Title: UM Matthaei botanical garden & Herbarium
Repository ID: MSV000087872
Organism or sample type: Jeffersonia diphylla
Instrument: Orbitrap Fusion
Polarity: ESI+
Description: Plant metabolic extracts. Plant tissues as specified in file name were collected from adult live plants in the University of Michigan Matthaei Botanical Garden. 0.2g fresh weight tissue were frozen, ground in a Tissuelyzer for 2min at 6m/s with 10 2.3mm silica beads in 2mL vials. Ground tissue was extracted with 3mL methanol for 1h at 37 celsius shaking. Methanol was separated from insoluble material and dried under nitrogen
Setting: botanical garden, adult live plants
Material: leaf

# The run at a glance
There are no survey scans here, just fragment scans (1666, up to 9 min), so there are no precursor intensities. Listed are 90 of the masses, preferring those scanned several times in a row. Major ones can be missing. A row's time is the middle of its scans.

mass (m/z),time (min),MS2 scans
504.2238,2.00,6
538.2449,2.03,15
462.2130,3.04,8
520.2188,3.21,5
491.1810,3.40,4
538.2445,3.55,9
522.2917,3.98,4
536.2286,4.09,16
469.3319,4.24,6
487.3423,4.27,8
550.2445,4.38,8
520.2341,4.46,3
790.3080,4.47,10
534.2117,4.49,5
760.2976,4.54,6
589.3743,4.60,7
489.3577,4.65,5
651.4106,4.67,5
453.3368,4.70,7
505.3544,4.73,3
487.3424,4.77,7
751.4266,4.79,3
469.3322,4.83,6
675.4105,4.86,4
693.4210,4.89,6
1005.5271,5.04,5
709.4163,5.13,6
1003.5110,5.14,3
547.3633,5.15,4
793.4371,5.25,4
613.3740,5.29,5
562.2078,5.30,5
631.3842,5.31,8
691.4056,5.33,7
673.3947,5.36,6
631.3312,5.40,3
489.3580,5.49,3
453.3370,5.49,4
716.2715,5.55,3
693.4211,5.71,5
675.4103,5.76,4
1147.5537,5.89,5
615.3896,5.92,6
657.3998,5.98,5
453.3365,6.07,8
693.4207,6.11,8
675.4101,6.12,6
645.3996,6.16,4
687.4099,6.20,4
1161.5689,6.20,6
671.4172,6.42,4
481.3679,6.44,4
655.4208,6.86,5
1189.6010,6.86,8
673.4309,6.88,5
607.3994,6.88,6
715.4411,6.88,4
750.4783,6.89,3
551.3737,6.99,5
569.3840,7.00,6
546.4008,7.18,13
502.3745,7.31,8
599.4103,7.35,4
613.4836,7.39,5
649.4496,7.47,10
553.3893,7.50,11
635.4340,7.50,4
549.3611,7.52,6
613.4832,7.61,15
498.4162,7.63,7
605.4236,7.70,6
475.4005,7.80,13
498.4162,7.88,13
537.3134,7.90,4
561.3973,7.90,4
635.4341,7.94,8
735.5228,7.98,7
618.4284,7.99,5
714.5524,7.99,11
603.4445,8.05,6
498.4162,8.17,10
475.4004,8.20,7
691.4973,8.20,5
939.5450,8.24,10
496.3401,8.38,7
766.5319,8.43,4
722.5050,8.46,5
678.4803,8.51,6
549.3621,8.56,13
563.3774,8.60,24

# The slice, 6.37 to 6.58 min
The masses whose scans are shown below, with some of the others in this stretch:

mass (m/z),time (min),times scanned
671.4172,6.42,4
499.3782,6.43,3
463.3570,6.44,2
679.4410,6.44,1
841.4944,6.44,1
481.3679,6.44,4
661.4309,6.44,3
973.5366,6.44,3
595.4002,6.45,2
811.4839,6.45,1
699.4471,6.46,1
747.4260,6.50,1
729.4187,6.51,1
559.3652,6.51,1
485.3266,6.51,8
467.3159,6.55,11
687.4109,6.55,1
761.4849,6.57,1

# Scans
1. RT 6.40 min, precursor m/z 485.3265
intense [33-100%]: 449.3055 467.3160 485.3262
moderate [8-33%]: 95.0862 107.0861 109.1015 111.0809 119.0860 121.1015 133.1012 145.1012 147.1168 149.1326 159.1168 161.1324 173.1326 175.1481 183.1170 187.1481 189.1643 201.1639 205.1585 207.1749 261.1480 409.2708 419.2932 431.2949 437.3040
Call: Assigned ions: 467.3160 C30H43O4+, 449.3055 C30H41O3+. Ion formula C30H45O5+; adduct and structure open.

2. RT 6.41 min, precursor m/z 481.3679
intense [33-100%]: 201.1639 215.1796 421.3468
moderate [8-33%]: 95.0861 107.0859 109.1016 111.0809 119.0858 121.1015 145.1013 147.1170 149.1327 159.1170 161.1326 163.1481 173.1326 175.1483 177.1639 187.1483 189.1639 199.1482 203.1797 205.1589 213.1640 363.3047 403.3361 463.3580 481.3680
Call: Fragment formulas: 421.3468 C30H45O+, 215.1796 C16H23+, 95.0861 C7H11+. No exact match. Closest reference: methyl betulonate, C=C(C)C1CCC2(C(=O)OC)CCC3(C)C(CCC4C5(C)CCC(=O)C(C)(C)C5CCC43C)C12 ([M+H-H2O]+ 451.3571), shifted by +30.0106 (+CH2O). Ion formula C32H49O3+. The scaffold is a hypothesis.

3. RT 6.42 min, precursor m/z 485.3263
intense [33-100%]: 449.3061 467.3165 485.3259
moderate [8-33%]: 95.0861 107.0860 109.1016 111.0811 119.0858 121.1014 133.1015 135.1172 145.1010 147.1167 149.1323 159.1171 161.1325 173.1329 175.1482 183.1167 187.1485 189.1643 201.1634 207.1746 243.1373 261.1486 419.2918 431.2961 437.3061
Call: Assigned ions: 467.3165 C30H43O4+, 449.3061 C30H41O3+, 145.1010 C11H13+, 111.0811 C7H11O+. Ion formula C30H45O5+; adduct and structure open.

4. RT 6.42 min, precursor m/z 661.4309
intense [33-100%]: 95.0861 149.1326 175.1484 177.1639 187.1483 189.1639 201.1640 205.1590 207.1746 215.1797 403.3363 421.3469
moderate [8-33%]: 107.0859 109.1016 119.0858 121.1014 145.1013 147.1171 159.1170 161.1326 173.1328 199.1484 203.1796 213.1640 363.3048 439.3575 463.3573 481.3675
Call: Fragment formulas: 421.3469 C30H45O+, 403.3363 C30H43+, 215.1797 C16H23+. Ion formula C38H61O9+; adduct and structure open.

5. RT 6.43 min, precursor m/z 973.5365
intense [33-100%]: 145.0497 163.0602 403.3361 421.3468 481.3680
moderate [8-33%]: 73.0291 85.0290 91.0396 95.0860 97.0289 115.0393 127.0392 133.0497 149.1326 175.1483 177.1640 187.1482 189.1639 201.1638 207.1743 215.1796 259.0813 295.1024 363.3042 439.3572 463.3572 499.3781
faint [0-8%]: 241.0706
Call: Peaks explained: 481.3680 C32H49O3+, 421.3468 C30H45O+, 163.0602 C6H11O5+, 145.0497 C6H9O4+. Ion formula C49H81O19+; adduct and structure open.

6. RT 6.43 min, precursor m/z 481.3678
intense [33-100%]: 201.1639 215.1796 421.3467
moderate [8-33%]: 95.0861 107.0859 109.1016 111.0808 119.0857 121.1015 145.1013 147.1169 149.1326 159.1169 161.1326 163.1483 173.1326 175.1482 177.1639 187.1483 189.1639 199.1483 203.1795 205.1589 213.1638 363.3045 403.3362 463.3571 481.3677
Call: Assigned ions: 421.3467 C30H45O+, 215.1796 C16H23+, 177.1639 C13H21+, 175.1482 C13H19+, 109.1016 C8H13+, 95.0861 C7H11+. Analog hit: 4,5,9,9,13,20,20-heptamethyl-24-oxahexacyclo[17.3.2.0<1,18>.0<4,17>.0<5,14>.0< 8,13>]tetracos-10-yl acetate | CC(=O)OC1CCC2(C)C(CCC3(C)C2CCC2C4C5OCC4(CCC5(C)C)CCC23C)C1(C)C | [M+H-H2O]+ | delta +13.9793 | +O -H2. That gives C32H49O3+. Suggests CH2 oxidized to a carbonyl. The scaffold is a hypothesis.

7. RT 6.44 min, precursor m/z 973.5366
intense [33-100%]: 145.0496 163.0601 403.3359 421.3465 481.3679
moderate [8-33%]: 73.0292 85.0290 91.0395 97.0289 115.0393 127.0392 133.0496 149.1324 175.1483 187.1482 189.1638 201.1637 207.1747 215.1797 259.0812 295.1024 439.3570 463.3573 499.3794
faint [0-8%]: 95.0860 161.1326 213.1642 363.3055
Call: Fragments: 481.3679 C32H49O3+, 421.3465 C30H45O+, 163.0601 C6H11O5+, 145.0496 C6H9O4+. Ion formula C49H81O19+; adduct and structure open.

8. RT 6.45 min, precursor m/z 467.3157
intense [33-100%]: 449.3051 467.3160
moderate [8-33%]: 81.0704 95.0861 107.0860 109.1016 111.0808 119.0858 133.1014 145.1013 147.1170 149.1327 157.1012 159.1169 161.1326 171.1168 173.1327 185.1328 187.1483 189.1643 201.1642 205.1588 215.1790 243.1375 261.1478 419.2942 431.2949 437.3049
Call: Fragments: 449.3051 C30H41O3+, 109.1016 C8H13+. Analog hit: Asiatic Acid | CC1CCC2(C(=O)O)CCC3(C)C(=CCC4C5(C)CC(O)C(O)C(C)(CO)C5CCC43C)C2C1C | [M+H-H2O]+ | delta -4.0313 | -H4. Ion formula C30H43O4+. The link is tentative.

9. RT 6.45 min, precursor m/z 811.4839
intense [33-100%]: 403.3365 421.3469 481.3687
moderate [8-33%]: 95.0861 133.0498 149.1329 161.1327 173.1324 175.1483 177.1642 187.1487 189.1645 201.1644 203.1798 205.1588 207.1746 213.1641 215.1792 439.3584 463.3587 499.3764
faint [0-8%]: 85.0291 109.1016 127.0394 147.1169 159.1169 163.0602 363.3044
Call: Fragment formulas: 481.3687 C32H49O3+, 421.3469 C30H45O+, 403.3365 C30H43+. Likely formula C43H70O14 ([M+H]+, ion C43H71O14+).

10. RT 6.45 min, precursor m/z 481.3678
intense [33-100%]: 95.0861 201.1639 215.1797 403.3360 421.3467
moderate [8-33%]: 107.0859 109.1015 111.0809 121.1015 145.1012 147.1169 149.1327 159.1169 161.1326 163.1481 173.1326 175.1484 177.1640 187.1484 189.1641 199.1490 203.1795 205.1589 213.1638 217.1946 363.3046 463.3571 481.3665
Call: Assigned ions: 421.3467 C30H45O+, 215.1797 C16H23+. Level 3: related to the [M+H-H2O]+ ion of methyl betulonate, C=C(C)C1CCC2(C(=O)OC)CCC3(C)C(CCC4C5(C)CCC(=O)C(C)(C)C5CCC43C)C12, with +CH2O (+30.0106 Da). Ion formula C32H49O3+. The link is tentative.

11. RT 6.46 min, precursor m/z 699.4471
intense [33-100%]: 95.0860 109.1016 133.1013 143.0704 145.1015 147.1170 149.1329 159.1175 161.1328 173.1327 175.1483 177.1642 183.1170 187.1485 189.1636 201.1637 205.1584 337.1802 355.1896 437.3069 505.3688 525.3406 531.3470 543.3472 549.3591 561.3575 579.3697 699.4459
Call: Fragments with one fitting formula: 145.1015 C11H13+, 143.0704 C7H11O3+, 109.1016 C8H13+, 95.0860 C7H11+.

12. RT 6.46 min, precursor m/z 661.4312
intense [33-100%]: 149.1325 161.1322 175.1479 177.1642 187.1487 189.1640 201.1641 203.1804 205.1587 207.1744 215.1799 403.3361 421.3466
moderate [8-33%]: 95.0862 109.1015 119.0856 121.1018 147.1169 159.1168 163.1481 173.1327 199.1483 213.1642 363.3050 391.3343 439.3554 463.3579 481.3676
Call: Fragments: 421.3466 C30H45O+, 403.3361 C30H43+, 215.1799 C16H23+, 207.1744 C14H23O+. Ion formula C38H61O9+; adduct and structure open.

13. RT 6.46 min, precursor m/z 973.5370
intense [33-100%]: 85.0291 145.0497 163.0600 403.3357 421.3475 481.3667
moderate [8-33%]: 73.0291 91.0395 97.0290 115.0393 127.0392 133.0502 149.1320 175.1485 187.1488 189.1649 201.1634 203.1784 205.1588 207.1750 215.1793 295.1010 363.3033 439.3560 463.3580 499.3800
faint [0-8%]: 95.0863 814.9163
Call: Peaks explained: 481.3667 C32H49O3+, 421.3475 C30H45O+, 145.0497 C6H9O4+. Likely formula C49H80O19 ([M+H]+, ion C49H81O19+).

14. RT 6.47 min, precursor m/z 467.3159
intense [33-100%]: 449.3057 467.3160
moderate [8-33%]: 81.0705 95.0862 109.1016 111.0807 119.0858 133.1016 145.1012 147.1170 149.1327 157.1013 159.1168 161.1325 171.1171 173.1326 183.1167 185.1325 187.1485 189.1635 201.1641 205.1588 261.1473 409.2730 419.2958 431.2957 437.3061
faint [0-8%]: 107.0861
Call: Assigned ions: 449.3057 C30H41O3+, 437.3061 C29H41O3+, 109.1016 C8H13+, 95.0862 C7H11+. Ion formula C30H43O4+; adduct and structure open.

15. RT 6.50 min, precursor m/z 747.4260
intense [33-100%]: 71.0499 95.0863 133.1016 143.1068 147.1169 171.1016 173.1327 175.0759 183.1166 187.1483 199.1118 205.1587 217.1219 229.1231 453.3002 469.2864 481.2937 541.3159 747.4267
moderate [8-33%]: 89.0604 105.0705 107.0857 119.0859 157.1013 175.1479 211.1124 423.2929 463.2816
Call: Ranked ion formulas (unconfirmed): C41H64O10P+, score 0.31. Fragments with one fitting formula: 157.1013 C12H13+, 143.1068 C8H15O2+, 107.0857 C8H11+, 95.0863 C7H11+, 71.0499 C4H7O+.

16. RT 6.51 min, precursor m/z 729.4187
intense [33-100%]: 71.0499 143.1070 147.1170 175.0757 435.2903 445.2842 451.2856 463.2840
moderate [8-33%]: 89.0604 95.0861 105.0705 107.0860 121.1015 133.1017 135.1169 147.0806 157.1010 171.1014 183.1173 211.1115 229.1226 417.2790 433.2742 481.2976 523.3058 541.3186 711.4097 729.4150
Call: Best ion formula, uncertain: C41H61O11+. A better scan would help confirm this.

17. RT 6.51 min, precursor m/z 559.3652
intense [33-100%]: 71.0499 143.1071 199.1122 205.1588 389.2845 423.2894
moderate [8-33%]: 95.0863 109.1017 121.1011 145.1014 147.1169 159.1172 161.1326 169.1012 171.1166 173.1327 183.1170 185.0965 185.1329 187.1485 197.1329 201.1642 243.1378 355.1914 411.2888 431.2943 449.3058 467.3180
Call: Fragments with one fitting formula: 171.1166 C13H15+, 169.1012 C13H13+, 143.1071 C8H15O2+, 95.0863 C7H11+, 71.0499 C4H7O+.

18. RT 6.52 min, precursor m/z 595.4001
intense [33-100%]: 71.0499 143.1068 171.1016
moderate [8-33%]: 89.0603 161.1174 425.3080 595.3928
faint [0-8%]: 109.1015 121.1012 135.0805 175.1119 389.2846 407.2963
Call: Assigned ions: 171.1016 C9H15O3+, 143.1068 C8H15O2+, 71.0499 C4H7O+. Best ion formula, uncertain: C37H55O6+.

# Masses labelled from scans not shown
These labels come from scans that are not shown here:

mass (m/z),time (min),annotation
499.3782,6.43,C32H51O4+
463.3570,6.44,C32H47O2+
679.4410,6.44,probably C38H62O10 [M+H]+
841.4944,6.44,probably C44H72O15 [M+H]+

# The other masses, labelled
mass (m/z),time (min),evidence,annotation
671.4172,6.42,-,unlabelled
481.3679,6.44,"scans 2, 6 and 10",C32H49O3+
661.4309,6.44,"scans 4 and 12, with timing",probably [M+H-H2O]+ of the molecule that gives 679.4410 (C38H62O10)
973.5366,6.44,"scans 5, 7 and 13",probably C49H80O19 [M+H]+
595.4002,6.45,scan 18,tentatively C37H55O6+
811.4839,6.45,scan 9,probably C43H70O14 [M+H]+
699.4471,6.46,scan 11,unlabelled
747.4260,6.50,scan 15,unlabelled
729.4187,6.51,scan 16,tentatively C41H61O11+
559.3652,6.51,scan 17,unlabelled
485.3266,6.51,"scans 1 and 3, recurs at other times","C30H45O5+ (perhaps background, or a peak's tail)"
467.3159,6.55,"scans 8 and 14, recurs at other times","C30H43O4+ (perhaps background, or a peak's tail)"
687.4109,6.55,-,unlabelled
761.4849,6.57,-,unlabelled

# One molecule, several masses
- At 6.44 min, 2 masses probably come from one molecule, C38H62O10: 679.4410 [M+H]+ and 661.4309 [M+H-H2O]+.